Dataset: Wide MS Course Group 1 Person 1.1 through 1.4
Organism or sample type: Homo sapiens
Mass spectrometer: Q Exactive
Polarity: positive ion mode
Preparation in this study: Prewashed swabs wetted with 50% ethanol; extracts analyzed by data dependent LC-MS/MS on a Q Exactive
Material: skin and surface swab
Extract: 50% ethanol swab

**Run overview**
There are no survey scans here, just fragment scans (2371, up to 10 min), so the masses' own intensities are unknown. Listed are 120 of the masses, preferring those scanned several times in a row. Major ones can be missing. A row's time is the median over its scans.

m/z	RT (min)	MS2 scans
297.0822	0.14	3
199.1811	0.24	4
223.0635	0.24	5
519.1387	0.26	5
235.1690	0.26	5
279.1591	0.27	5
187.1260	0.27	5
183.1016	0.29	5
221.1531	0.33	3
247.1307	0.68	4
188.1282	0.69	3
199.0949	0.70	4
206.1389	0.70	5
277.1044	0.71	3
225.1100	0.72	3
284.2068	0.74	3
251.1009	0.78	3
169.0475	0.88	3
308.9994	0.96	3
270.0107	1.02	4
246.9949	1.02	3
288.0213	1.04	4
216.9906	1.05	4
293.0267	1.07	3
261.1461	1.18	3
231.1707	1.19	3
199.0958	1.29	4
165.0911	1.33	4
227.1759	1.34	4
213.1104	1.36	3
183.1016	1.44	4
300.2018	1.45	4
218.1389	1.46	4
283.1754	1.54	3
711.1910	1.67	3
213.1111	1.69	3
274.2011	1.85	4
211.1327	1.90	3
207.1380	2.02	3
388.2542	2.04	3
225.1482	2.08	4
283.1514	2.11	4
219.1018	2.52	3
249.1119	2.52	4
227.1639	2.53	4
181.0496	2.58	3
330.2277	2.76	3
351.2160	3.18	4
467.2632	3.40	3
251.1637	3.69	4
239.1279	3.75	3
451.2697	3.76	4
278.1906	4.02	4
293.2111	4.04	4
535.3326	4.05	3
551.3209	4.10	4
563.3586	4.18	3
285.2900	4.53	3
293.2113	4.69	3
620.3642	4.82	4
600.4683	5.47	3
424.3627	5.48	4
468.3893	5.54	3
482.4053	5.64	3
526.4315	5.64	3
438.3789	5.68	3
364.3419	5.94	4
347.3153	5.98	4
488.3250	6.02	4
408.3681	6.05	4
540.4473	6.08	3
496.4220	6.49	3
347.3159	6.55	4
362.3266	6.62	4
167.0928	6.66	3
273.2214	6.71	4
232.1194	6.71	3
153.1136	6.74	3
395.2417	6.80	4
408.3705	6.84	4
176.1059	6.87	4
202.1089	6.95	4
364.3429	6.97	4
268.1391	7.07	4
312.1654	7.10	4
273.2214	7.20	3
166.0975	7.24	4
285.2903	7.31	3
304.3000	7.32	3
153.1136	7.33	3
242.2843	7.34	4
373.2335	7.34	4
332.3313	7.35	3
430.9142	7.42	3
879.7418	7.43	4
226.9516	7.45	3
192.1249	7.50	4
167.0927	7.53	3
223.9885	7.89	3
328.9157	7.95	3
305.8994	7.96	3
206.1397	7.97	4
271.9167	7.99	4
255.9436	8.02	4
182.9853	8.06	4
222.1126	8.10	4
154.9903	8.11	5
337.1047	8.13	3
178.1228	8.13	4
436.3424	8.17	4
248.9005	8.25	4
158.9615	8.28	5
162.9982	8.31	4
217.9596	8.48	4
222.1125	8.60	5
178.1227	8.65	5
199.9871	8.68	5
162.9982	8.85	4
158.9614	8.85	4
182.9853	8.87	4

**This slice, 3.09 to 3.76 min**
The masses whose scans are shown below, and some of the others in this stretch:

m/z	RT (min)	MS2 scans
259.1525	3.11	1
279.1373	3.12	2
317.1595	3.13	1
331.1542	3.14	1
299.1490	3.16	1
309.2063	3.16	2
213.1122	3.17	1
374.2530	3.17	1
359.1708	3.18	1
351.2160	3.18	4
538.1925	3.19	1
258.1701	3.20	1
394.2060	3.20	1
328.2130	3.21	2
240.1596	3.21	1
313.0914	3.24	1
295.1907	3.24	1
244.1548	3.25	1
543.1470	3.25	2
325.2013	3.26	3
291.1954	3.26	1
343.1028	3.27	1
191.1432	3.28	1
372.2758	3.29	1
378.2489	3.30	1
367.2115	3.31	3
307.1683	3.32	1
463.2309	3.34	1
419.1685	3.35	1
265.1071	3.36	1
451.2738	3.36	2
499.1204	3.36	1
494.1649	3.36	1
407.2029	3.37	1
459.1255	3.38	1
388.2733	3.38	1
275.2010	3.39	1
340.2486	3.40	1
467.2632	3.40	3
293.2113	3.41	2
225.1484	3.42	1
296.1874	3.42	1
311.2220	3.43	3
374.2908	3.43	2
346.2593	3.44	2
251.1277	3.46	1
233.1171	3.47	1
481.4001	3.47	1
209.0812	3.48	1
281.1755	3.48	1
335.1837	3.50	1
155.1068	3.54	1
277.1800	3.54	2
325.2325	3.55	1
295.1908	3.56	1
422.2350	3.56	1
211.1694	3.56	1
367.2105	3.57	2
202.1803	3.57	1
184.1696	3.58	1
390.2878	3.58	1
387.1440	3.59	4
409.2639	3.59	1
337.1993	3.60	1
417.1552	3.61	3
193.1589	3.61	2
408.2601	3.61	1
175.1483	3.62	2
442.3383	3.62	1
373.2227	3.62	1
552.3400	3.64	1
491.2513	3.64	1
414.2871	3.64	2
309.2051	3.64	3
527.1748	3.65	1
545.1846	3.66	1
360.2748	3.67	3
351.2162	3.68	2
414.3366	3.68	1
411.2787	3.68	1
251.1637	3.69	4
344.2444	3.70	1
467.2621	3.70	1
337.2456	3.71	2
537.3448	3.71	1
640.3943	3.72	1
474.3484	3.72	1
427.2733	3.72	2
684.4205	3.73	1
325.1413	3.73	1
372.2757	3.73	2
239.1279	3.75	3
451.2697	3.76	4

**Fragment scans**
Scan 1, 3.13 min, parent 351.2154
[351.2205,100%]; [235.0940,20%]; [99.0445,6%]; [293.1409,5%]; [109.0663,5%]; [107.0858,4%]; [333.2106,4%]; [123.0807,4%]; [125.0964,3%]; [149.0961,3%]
Fragments with one fitting formula: 149.0961 C10H13O+, 125.0964 C8H13O+, 123.0807 C8H11O+, 107.0858 C8H11+, 99.0445 C5H7O2+.

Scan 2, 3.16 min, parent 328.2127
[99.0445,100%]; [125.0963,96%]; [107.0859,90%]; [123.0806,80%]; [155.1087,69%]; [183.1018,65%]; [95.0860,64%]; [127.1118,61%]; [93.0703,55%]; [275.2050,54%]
Best ion formula, uncertain: C17H30NO5+. Another ion of the same compound would help confirm this.
Peak formulas, by exact mass:
93.0703: C7H9+
95.0860: C7H11+
99.0445: C5H7O2+
107.0859: C8H11+
123.0806: C8H11O+
125.0963: C8H13O+
127.1118: C8H15O+
183.1018: C10H15O3+

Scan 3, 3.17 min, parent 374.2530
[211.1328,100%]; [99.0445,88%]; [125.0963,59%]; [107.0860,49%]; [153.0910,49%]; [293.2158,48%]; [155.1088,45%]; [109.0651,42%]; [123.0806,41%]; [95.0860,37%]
Ion C19H36NO6+, likely [M+NH4]+ of C19H32O6; structure open.
Peak formulas, by exact mass:
95.0860: C7H11+
99.0445: C5H7O2+
107.0860: C8H11+
109.0651: C7H9O+
123.0806: C8H11O+
125.0963: C8H13O+
153.0910: C9H13O2+
211.1328: C12H19O3+

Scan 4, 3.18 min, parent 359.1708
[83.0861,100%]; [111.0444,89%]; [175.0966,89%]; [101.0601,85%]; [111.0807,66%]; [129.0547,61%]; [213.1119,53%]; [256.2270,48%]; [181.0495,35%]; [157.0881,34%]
Mass differences fit C6H10O4 to 213.1119. Fragments with one fitting formula: 129.0547 C6H9O3+, 111.0807 C7H11O+, 111.0444 C6H7O2+, 101.0601 C5H9O2+, 83.0861 C6H11+. Tentative formulas, best first: C17H27O8+, score 0.39; C18H23N4O4+, score 0.18.

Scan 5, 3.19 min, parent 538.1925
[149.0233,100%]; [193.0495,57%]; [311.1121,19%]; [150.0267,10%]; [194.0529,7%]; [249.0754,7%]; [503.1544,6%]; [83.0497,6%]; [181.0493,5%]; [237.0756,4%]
Best ion formula, uncertain: C25H32NO12+.
Peak formulas, by exact mass:
83.0497: C5H7O+
149.0233: C8H5O3+
181.0493: C9H9O4+
193.0495: C10H9O4+
237.0756: C12H13O5+
249.0754: C13H13O5+
311.1121: C15H19O7+
503.1544: C25H27O11+ (H2O + NH3 lost)

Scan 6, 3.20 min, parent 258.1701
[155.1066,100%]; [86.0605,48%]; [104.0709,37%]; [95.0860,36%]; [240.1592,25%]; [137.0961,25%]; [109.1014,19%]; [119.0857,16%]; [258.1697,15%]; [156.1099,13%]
Ion C13H24NO4+, likely [M+H]+ of C13H23NO4; structure open.
Peak formulas, by exact mass:
86.0605: C4H8NO+
95.0860: C7H11+
104.0709: C4H10NO2+
109.1014: C8H13+
119.0857: C9H11+
137.0961: C9H13O+
155.1066: C9H15O2+
240.1592: C13H22NO3+ (H2O lost)
258.1697: C13H24NO4+ (precursor)

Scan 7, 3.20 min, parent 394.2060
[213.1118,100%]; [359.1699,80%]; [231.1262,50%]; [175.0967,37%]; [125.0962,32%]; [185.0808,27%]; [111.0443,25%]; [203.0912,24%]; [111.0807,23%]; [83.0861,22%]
Ion formula C17H32NO9+; adduct and structure open.
Peak formulas, by exact mass:
83.0861: C6H11+
111.0443: C6H7O2+
111.0807: C7H11O+
125.0962: C8H13O+
175.0967: C8H15O4+
185.0808: C9H13O4+
203.0912: C9H15O5+
213.1118: C11H17O4+
231.1262: C14H17NO2+•
359.1699: C17H27O8+ (H2O + NH3 lost)

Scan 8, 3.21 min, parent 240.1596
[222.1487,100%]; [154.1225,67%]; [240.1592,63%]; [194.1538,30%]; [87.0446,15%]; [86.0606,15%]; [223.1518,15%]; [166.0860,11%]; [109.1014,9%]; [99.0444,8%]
Appears at about the same time as scan 6, and the two masses fit one molecule, C13H23NO4, as [M+H]+ there and [M+H-H2O]+ here. So this ion is probably C13H22NO3+.
Peak formulas, by exact mass:
86.0606: C4H8NO+
87.0446: C4H7O2+
99.0444: C5H7O2+
109.1014: C8H13+
154.1225: C9H16NO+ (C4H6O2 lost)
166.0860: C9H12NO2+ (C4H10O lost)
194.1538: C12H20NO+ (CH2O2 lost)
222.1487: C13H20NO2+ (H2O lost)
240.1592: C13H22NO3+ (precursor)

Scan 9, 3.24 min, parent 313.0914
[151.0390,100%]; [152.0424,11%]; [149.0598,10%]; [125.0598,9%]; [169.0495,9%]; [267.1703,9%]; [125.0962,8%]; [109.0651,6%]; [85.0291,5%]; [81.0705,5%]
Ion formula C14H17O8+; adduct and structure open.
Peak formulas, by exact mass:
81.0705: C6H9+
85.0291: C4H5O2+
109.0651: C7H9O+
125.0598: C7H9O2+
125.0962: C8H13O+
149.0598: C9H9O2+
151.0390: C8H7O3+
169.0495: C8H9O4+

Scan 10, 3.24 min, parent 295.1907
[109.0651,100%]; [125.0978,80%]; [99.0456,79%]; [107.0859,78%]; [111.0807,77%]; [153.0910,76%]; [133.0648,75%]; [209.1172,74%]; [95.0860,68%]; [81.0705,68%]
Ion C17H27O4+, likely [M+H]+ of C17H26O4; structure open.
Peak formulas, by exact mass:
81.0705: C6H9+
95.0860: C7H11+
107.0859: C8H11+
109.0651: C7H9O+
111.0807: C7H11O+
133.0648: C9H9O+
153.0910: C9H13O2+
209.1172: C12H17O3+ (C5H10O lost)

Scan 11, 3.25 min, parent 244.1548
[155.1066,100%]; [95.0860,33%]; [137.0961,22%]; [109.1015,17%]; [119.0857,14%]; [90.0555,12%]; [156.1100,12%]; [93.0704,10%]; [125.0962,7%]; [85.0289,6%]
Ion formula C12H22NO4+; adduct and structure open.
Peak formulas, by exact mass:
85.0289: C4H5O2+
90.0555: C3H8NO2+
93.0704: C7H9+
95.0860: C7H11+
109.1015: C8H13+
119.0857: C9H11+
125.0962: C8H13O+
137.0961: C9H13O+
155.1066: C9H15O2+ (C3H7NO2 lost)

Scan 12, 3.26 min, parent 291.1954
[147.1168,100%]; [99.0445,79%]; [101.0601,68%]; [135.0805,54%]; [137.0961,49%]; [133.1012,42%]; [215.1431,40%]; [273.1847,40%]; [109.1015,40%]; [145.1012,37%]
Ion C18H27O3+, likely [M+H]+ of C18H26O3; structure open.
Peak formulas, by exact mass:
99.0445: C5H7O2+
101.0601: C5H9O2+
109.1015: C8H13+
133.1012: C10H13+
135.0805: C9H11O+
137.0961: C9H13O+
145.1012: C11H13+
147.1168: C11H15+
215.1431: C15H19O+ (C3H8O2 lost)
273.1847: C18H25O2+ (H2O lost)

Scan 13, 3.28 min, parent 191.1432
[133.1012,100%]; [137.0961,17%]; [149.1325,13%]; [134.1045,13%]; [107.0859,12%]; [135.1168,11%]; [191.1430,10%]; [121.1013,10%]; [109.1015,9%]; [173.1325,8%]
Ion formula C13H19O+; adduct and structure open.
Peak formulas, by exact mass:
107.0859: C8H11+ (C5H8O lost)
109.1015: C8H13+ (C5H6O lost)
121.1013: C9H13+ (C4H6O lost)
133.1012: C10H13+ (C3H6O lost)
135.1168: C10H15+ (C3H4O lost)
137.0961: C9H13O+ (C4H6 lost)
149.1325: C11H17+ (C2H2O lost)
173.1325: C13H17+ (H2O lost)
191.1430: C13H19O+ (precursor)
Ranked candidates:
CC1=CC(=O)CC(C)(C)C1C=CC(C)O as [M+H-H2O]+ (0.04)
4-(2,6,6-Trimethylcyclohexa-1,3-dienyl)but-3-en-2-one, CC(=O)C=CC1=C(C)C=CCC1(C)C as [M+H]+ (0.04)
CC(=O)C=CC1C(C)=CCC(O)C1(C)C as [M+H-H2O]+ (0.04)
Megastigmatrienone, C=CC=CC1C(C)=CC(=O)CC1(C)C as [M+H]+ (0.03)
none of these (0.85)

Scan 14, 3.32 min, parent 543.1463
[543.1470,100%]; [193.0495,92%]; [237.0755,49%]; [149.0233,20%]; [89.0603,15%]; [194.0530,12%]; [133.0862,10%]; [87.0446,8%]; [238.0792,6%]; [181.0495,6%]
Best ion formula, uncertain: C25H28NaO12+.
Peak formulas, by exact mass:
87.0446: C4H7O2+
89.0603: C4H9O2+
133.0862: C6H13O3+
149.0233: C8H5O3+
181.0495: C9H9O4+
193.0495: C10H9O4+
237.0755: C12H13O5+
543.1470: C25H28NaO12+ (precursor)

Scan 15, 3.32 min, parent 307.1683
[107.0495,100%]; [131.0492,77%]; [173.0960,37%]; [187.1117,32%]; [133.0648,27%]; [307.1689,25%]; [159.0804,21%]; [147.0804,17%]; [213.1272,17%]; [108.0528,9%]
Ion formula C21H23O2+; adduct and structure open.
Peak formulas, by exact mass:
107.0495: C7H7O+
131.0492: C9H7O+
133.0648: C9H9O+
147.0804: C10H11O+
159.0804: C11H11O+
173.0960: C12H13O+
187.1117: C13H15O+
213.1272: C15H17O+ (C6H6O lost)
307.1689: C21H23O2+ (precursor)

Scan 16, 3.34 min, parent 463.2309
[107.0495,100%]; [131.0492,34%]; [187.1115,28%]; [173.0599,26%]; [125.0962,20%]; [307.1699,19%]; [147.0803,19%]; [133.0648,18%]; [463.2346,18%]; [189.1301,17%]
Tentatively OCC1OC(OC(CCCCc2ccc(O)cc2)CCc2ccc(O)cc2)C(O)C(O)C1O or a related isomer (C25H34O8, [M+H]+).
Peak formulas, by exact mass:
107.0495: C7H7O+
125.0962: C8H13O+
131.0492: C9H7O+
133.0648: C9H9O+
147.0803: C10H11O+
173.0599: C11H9O2+
187.1115: C13H15O+
463.2346: C25H35O8+ (precursor)

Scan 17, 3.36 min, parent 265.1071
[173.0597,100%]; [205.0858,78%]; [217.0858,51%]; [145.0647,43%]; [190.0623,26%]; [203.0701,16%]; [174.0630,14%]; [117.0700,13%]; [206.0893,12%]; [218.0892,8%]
Ion formula C14H17O5+; adduct and structure open.
Peak formulas, by exact mass:
117.0700: C9H9+
145.0647: C10H9O+
173.0597: C11H9O2+ (C3H8O3 lost)
190.0623: C11H10O3+•
203.0701: C12H11O3+ (C2H6O2 lost)
205.0858: C12H13O3+ (C2H4O2 lost)
217.0858: C13H13O3+ (CH4O2 lost)

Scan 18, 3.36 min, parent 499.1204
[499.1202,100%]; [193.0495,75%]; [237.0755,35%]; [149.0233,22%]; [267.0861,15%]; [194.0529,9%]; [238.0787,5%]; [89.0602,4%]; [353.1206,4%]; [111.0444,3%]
Best ion formula, uncertain: C23H24NaO11+.
Peak formulas, by exact mass:
89.0602: C4H9O2+
111.0444: C6H7O2+
149.0233: C8H5O3+
193.0495: C10H9O4+
237.0755: C12H13O5+
267.0861: C13H15O6+
499.1202: C23H24NaO11+ (precursor)

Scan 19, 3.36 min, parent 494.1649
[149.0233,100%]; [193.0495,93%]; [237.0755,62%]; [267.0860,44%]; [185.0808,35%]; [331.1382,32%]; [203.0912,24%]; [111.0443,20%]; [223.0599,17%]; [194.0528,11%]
Ion C23H28NO11+, likely [M+NH4]+ of C23H24O11; structure open.
Peak formulas, by exact mass:
111.0443: C6H7O2+
149.0233: C8H5O3+
185.0808: C9H13O4+
193.0495: C10H9O4+
203.0912: C9H15O5+
223.0599: C11H11O5+
237.0755: C12H13O5+
267.0860: C13H15O6+
331.1382: C15H23O8+

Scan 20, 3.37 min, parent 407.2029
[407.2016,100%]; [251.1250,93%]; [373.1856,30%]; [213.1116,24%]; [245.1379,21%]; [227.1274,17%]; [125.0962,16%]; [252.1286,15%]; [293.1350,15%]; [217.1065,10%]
Fragments with one fitting formula: 125.0962 C8H13O+.

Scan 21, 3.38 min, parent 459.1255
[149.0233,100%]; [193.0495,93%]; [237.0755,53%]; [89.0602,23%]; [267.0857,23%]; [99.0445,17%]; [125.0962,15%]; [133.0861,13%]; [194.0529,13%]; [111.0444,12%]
Fragments with one fitting formula: 133.0861 C6H13O3+, 125.0962 C8H13O+, 111.0444 C6H7O2+, 99.0445 C5H7O2+, 89.0602 C4H9O2+. Tentative formulas, best first: C18H23N2O12+, score 0.42; C19H27N2O7S2+, score 0.10.

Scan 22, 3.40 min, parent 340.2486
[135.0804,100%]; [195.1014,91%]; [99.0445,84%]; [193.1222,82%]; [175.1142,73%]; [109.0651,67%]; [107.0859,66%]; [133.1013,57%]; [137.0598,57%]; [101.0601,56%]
Tentative formulas, best first: C19H34NO4+, score 0.88. Under C19H34NO4+: assigned ions: 195.1014 C11H15O3+, 193.1222 C12H17O2+, 137.0598 C8H9O2+, 135.0804 C9H11O+, 133.1013 C10H13+, 109.0651 C7H9O+, 107.0859 C8H11+, 101.0601 C5H9O2+, 99.0445 C5H7O2+.

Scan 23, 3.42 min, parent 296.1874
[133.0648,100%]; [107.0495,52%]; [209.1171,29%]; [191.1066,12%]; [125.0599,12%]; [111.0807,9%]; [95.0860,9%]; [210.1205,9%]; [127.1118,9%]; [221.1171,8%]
Best ion formula, uncertain: C16H26NO4+.
Peak formulas, by exact mass:
95.0860: C7H11+
107.0495: C7H7O+
111.0807: C7H11O+
125.0599: C7H9O2+
127.1118: C8H15O+
133.0648: C9H9O+
191.1066: C12H15O2+
209.1171: C12H17O3+ (C4H9NO lost)
221.1171: C13H17O3+ (C3H9NO lost)

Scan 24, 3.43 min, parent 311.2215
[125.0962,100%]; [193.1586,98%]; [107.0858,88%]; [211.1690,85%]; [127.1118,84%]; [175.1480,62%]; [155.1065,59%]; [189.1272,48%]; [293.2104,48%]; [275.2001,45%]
Ion formula C18H31O4+; adduct and structure open.
Peak formulas, by exact mass:
107.0858: C8H11+
125.0962: C8H13O+
127.1118: C8H15O+
155.1065: C9H15O2+
175.1480: C13H19+
193.1586: C13H21O+
211.1690: C13H23O2+
275.2001: C18H27O2+ (2 H2O lost)
293.2104: C18H29O3+ (H2O lost)

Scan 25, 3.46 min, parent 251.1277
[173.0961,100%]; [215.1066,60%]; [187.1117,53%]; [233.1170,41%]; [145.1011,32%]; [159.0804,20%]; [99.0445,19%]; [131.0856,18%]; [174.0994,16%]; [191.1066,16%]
Ion formula C14H19O4+; adduct and structure open.
Peak formulas, by exact mass:
99.0445: C5H7O2+
131.0856: C10H11+
145.1011: C11H13+
159.0804: C11H11O+ (C3H8O3 lost)
173.0961: C12H13O+ (C2H6O3 lost)
187.1117: C13H15O+ (CH2O2 + H2O lost)
191.1066: C12H15O2+ (C2H4O2 lost)
215.1066: C14H15O2+ (2 H2O lost)
233.1170: C14H17O3+ (H2O lost)

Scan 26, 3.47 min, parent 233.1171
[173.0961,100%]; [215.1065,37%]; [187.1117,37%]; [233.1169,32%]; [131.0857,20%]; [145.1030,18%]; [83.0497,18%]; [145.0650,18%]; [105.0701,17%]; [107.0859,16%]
Ion formula C14H17O3+; adduct and structure open. Another ion of the same compound would help confirm this.
Peak formulas, by exact mass:
83.0497: C5H7O+
105.0701: C8H9+
107.0859: C8H11+
131.0857: C10H11+
145.0650: C10H9O+ (C4H8O2 lost)
173.0961: C12H13O+ (C2H4O2 lost)
187.1117: C13H15O+ (CH2O2 lost)
215.1065: C14H15O2+ (H2O lost)
233.1169: C14H17O3+ (precursor)

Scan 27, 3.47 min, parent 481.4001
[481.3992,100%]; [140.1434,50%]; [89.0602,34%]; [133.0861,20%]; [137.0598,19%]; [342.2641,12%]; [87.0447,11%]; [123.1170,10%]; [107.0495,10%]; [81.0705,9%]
Ion C28H53N2O4+, likely [M+H]+ of C28H52N2O4; structure open. Class: Fatty Acyls.
Peak formulas, by exact mass:
81.0705: C6H9+
87.0447: C4H7O2+
107.0495: C7H7O+
123.1170: C9H15+
137.0598: C8H9O2+
140.1434: C9H18N+
342.2641: C19H36NO4+
481.3992: C28H53N2O4+ (precursor)
Ranked candidates for C28H52N2O4 [M+H]+:
Bis(2,2,6,6-tetramethyl-4-piperidyl)sebacate, CC1(C)CC(OC(=O)CCCCCCCCC(=O)OC2CC(C)(C)NC(C)(C)C2)CC(C)(C)N1 (0.16)
CC1(C)CC(OC(=O)C(CCCCCCCC(=O)O)C2CC(C)(C)NC(C)(C)C2)CC(C)(C)N1 (0.04)
bis(2,2,4,6-tetramethylpiperidin-4-yl) decanedioate, CC1CC(C)(OC(=O)CCCCCCCCC(=O)OC2(C)CC(C)NC(C)(C)C2)CC(C)(C)N1 (0.03)
bis(2,2,6,6-tetramethylpiperidin-3-yl) decanedioate, CC1(C)CCC(OC(=O)CCCCCCCCC(=O)OC2CCC(C)(C)NC2(C)C)C(C)(C)N1 (0.03)
none of these (0.74)

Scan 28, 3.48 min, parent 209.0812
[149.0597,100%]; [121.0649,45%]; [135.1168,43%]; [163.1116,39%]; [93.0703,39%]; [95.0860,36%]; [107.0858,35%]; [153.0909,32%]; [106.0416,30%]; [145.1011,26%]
Ion formula C11H13O4+; adduct and structure open.
Peak formulas, by exact mass:
93.0703: C7H9+
95.0860: C7H11+
106.0416: C7H6O+•
107.0858: C8H11+
121.0649: C8H9O+ (C3H4O3 lost)
149.0597: C9H9O2+ (C2H4O2 lost)
153.0909: C9H13O2+ (C2O2 lost)

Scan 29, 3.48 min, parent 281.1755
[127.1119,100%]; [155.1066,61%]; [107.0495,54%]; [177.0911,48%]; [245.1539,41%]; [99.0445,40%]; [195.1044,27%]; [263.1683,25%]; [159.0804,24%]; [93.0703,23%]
Ion C16H25O4+, likely [M+H]+ of C16H24O4; structure open.
Peak formulas, by exact mass:
93.0703: C7H9+
99.0445: C5H7O2+
107.0495: C7H7O+
127.1119: C8H15O+
155.1066: C9H15O2+
177.0911: C11H13O2+
245.1539: C16H21O2+ (2 H2O lost)

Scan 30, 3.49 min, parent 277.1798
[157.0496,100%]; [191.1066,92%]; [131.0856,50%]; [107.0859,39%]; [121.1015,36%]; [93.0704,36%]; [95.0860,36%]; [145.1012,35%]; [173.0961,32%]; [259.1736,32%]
Ion formula C17H25O3+; adduct and structure open.
Peak formulas, by exact mass:
93.0704: C7H9+
95.0860: C7H11+
107.0859: C8H11+
121.1015: C9H13+
131.0856: C10H11+
145.1012: C11H13+
173.0961: C12H13O+
191.1066: C12H15O2+ (C5H10O lost)

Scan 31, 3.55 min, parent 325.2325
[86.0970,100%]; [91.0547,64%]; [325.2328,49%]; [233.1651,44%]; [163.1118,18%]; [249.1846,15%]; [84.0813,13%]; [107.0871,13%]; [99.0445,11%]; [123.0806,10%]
Fragments with one fitting formula: 163.1118 C11H15O+, 123.0806 C8H11O+, 99.0445 C5H7O2+, 91.0547 C7H7+, 86.0970 C5H12N+, 84.0813 C5H10N+.

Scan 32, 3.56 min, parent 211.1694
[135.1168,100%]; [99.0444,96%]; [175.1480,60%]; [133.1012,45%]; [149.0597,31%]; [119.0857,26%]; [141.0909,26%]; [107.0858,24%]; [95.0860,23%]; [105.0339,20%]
Ion formula C13H23O2+; adduct and structure open.
Peak formulas, by exact mass:
95.0860: C7H11+
99.0444: C5H7O2+
107.0858: C8H11+
133.1012: C10H13+
135.1168: C10H15+ (C3H8O2 lost)
141.0909: C8H13O2+ (C5H10 lost)
175.1480: C13H19+ (2 H2O lost)

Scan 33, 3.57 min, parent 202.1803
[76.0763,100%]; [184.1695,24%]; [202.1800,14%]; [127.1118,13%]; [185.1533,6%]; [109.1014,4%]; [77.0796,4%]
Ion C11H24NO2+, likely [M+H]+ of C11H23NO2; structure open. Class: Fatty Acyls.
Peak formulas, by exact mass:
76.0763: C3H10NO+
109.1014: C8H13+
127.1118: C8H15O+ (C3H9NO lost)
184.1695: C11H22NO+ (H2O lost)
185.1533: C11H21O2+ (NH3 lost)
202.1800: C11H24NO2+ (precursor)
Ranked candidates for C11H23NO2 [M+H]+:
N-(2-hydroxypropyl)octanamide, CCCCCCCC(=O)NCC(C)O (0.34)
none of these (0.66)

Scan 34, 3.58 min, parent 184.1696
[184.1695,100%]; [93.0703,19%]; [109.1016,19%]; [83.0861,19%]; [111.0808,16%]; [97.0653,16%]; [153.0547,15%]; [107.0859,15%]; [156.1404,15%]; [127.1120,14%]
Ion formula C11H22NO+; adduct and structure open.

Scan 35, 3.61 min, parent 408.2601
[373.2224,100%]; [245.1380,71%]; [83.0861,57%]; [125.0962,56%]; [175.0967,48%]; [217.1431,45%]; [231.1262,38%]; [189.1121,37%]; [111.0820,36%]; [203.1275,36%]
Ion C19H38NO8+, likely [M+NH4]+ of C19H34O8; structure open.
Peak formulas, by exact mass:
83.0861: C6H11+
125.0962: C8H13O+
175.0967: C8H15O4+
189.1121: C9H17O4+
203.1275: C10H19O4+
217.1431: C11H21O4+
245.1380: C12H21O5+
373.2224: C19H33O7+ (H2O + NH3 lost)

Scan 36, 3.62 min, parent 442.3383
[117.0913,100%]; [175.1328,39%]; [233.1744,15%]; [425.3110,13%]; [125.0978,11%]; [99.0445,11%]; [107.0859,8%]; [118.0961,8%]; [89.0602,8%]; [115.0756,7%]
Likely PPG (7), CC(O)COC(C)COC(C)COC(C)COC(C)COC(C)COC(C)CO or a close isomer (C21H44O8, [M+NH4]+). Class: Organooxygen compounds.
Peak formulas, by exact mass:
89.0602: C4H9O2+
99.0445: C5H7O2+
107.0859: C8H11+
115.0756: C6H11O2+
117.0913: C6H13O2+
175.1328: C9H19O3+
233.1744: C12H25O4+
425.3110: C21H45O8+ (NH3 lost)
Ranked candidates for C21H44O8 [M+NH4]+:
PPG (7), CC(O)COC(C)COC(C)COC(C)COC(C)COC(C)COC(C)CO (0.44)
OCCCOCCCOCCCOCCCOCCCOCCCOCCCO (0.10)
CC(O)COCC(C)OCC(C)OCC(C)OCC(C)OCC(C)OCC(C)O (0.07)
none of these (0.39)

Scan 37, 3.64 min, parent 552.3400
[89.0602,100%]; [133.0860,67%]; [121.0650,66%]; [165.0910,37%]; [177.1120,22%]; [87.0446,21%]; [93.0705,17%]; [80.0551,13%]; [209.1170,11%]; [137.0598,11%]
Likely OCCOCCOCCOCCOCCOCCOCCOCCOCCOCCOc1ccccc1 (C26H46O11, [M+NH4]+). Class: Phenol ethers.
Peak formulas, by exact mass:
87.0446: C4H7O2+
89.0602: C4H9O2+
93.0705: C7H9+
121.0650: C8H9O+
133.0860: C6H13O3+
137.0598: C8H9O2+
165.0910: C10H13O2+
177.1120: C8H17O4+
209.1170: C12H17O3+
Ranked candidates for C26H46O11 [M+NH4]+:
OCCOCCOCCOCCOCCOCCOCCOCCOCCOCCOc1ccccc1 (0.71)
none of these (0.29)

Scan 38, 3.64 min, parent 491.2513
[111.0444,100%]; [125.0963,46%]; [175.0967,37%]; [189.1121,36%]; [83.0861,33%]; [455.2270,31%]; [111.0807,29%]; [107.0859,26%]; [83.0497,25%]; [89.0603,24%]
Ion C23H39O11+, likely [M+H]+ of C23H38O11; structure open.
Peak formulas, by exact mass:
83.0497: C5H7O+
83.0861: C6H11+
89.0603: C4H9O2+
107.0859: C8H11+
111.0444: C6H7O2+
111.0807: C7H11O+
125.0963: C8H13O+
175.0967: C8H15O4+
189.1121: C9H17O4+
455.2270: C23H35O9+ (2 H2O lost)

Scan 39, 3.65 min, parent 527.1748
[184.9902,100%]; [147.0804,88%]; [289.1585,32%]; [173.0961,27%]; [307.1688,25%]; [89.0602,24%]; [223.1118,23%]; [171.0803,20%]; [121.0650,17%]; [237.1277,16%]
Best ion formula, uncertain: C28H31O8S+.
Peak formulas, by exact mass:
121.0650: C8H9O+
147.0804: C10H11O+
171.0803: C12H11O+
173.0961: C12H13O+
184.9902: C7H5O4S+
223.1118: C16H15O+
237.1277: C17H17O+
289.1585: C21H21O+
307.1688: C21H23O2+

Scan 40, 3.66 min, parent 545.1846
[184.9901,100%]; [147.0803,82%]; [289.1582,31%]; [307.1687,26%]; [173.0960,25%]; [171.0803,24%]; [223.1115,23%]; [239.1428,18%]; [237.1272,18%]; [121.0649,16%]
[M+H]+, C28H32O9S, CC12C=CC(=O)C=C1CCC1C2C(O)CC2(C)C1CCC2(O)C(=O)COC(=O)c1cccc(S(=O)(=O)O)c1, Prednisolone metasulfobenzoate [level 2].
Peak formulas, by exact mass:
121.0649: C8H9O+
147.0803: C10H11O+
171.0803: C12H11O+
173.0960: C12H13O+
184.9901: C7H5O4S+
223.1115: C16H15O+
237.1272: C17H17O+
239.1428: C17H19O+
289.1582: C21H21O+
307.1687: C21H23O2+

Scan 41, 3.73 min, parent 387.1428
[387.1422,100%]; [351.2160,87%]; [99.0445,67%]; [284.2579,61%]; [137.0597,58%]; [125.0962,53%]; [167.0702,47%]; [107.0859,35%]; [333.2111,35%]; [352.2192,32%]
Ion formula C21H23O7+; adduct and structure open. A better scan would help confirm this.
Peak formulas, by exact mass:
99.0445: C5H7O2+
107.0859: C8H11+
125.0962: C8H13O+
137.0597: C8H9O2+
167.0702: C9H11O3+
387.1422: C21H23O7+ (precursor)

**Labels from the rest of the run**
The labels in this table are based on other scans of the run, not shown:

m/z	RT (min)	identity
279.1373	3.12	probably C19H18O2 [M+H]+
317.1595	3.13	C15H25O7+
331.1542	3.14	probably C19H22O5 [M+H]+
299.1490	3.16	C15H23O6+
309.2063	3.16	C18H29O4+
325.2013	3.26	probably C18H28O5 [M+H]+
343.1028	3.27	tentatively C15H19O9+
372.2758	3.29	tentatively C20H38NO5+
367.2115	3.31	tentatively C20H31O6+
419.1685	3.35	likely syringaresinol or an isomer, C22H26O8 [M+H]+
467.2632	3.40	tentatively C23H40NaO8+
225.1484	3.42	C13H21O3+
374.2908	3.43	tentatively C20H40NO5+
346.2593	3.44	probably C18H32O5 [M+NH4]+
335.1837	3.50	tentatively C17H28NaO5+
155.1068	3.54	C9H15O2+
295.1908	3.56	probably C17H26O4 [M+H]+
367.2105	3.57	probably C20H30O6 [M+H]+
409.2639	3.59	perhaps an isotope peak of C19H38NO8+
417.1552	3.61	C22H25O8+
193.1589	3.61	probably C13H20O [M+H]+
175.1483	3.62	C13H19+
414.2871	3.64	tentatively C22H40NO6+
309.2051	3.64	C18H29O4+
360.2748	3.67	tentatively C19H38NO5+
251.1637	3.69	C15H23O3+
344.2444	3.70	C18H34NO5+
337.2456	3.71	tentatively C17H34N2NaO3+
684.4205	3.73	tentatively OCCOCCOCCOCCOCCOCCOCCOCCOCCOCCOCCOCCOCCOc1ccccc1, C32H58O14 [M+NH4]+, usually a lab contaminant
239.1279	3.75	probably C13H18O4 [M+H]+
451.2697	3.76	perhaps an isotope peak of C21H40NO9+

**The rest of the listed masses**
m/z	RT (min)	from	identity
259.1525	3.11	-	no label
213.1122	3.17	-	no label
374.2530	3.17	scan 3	probably C19H32O6 [M+NH4]+
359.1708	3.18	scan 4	no label
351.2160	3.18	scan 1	no label
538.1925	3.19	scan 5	tentatively C25H32NO12+
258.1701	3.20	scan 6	probably C13H23NO4 [M+H]+
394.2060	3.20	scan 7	C17H32NO9+
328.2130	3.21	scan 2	tentatively C17H30NO5+
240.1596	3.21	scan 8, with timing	probably [M+H-H2O]+ of the molecule that gives 258.1701 (C13H23NO4)
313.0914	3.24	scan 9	C14H17O8+
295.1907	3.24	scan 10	probably C17H26O4 [M+H]+
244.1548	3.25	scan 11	C12H22NO4+
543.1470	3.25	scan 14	tentatively C25H28NaO12+
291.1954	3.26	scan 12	probably C18H26O3 [M+H]+
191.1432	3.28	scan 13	C13H19O+
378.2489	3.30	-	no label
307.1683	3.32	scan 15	C21H23O2+
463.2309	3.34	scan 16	tentatively OCC1OC(OC(CCCCc2ccc(O)cc2)CCc2ccc(O)cc2)C(O)C(O)C1O or an isomer, C25H34O8 [M+H]+
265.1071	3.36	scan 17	C14H17O5+
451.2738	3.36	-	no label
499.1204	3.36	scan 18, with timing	probably [M+Na]+ of the molecule that gives 494.1649 (C23H24O11)
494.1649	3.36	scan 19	probably C23H24O11 [M+NH4]+
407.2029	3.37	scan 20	no label
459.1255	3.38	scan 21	no label
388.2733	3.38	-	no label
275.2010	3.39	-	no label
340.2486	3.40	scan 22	no label
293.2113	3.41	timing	probably [M+H-2H2O]+ of the molecule that gives 346.2593 (C18H32O5)
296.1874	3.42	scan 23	tentatively C16H26NO4+
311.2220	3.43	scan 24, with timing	probably [M+H-H2O]+ of the molecule that gives 346.2593 (C18H32O5)
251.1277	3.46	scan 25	C14H19O4+
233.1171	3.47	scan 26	probably C14H17O3+
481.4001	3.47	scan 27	probably C28H52N2O4 [M+H]+
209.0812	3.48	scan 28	C11H13O4+
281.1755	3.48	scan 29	probably C16H24O4 [M+H]+
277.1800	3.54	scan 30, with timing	probably [M+H-H2O]+ of the molecule that gives 295.1908 (C17H26O4)
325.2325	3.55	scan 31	no label
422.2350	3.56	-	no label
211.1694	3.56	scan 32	C13H23O2+
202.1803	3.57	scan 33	probably C11H23NO2 [M+H]+
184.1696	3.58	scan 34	probably C11H22NO+
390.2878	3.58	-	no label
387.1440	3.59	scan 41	probably C21H23O7+
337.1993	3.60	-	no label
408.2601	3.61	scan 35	probably C19H34O8 [M+NH4]+
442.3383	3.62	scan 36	likely PPG (7) or an isomer, C21H44O8 [M+NH4]+, usually a lab contaminant
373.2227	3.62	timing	probably [M+H-H2O]+ of the molecule that gives 408.2601 (C19H34O8)
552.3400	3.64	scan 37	likely OCCOCCOCCOCCOCCOCCOCCOCCOCCOCCOc1ccccc1, C26H46O11 [M+NH4]+, usually a lab contaminant
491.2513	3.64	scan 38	probably C23H38O11 [M+H]+
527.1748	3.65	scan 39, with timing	probably [M+H-H2O]+ of the molecule that gives 545.1846 (putatively Prednisolone metasulfobenzoate)
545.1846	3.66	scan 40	putatively Prednisolone metasulfobenzoate, C28H32O9S [M+H]+
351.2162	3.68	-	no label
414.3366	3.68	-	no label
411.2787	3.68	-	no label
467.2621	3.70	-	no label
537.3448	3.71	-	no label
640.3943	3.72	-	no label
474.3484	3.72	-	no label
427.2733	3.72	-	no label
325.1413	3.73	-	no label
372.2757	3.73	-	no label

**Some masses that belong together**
- At 3.20 min, 2 masses probably come from one molecule, C13H23NO4: 258.1701 [M+H]+ and 240.1596 [M+H-H2O]+.
- At 3.36 min, 2 masses probably come from one molecule, C23H24O11: 494.1649 [M+NH4]+ and 499.1204 [M+Na]+.
- At 3.44 min, 3 masses probably come from one molecule, C18H32O5: 346.2593 [M+NH4]+, 311.2220 [M+H-H2O]+ and 293.2113 [M+H-2H2O]+.
- At 3.56 min, 2 masses probably come from one molecule, C17H26O4: 295.1908 [M+H]+ and 277.1800 [M+H-H2O]+.
- At 3.61 min, 2 masses probably come from one molecule, C19H34O8: 408.2601 [M+NH4]+ and 373.2227 [M+H-H2O]+.
- At 3.66 min, 2 masses probably come from one molecule, putatively Prednisolone metasulfobenzoate (C28H32O9S): 545.1846 [M+H]+ and 527.1748 [M+H-H2O]+.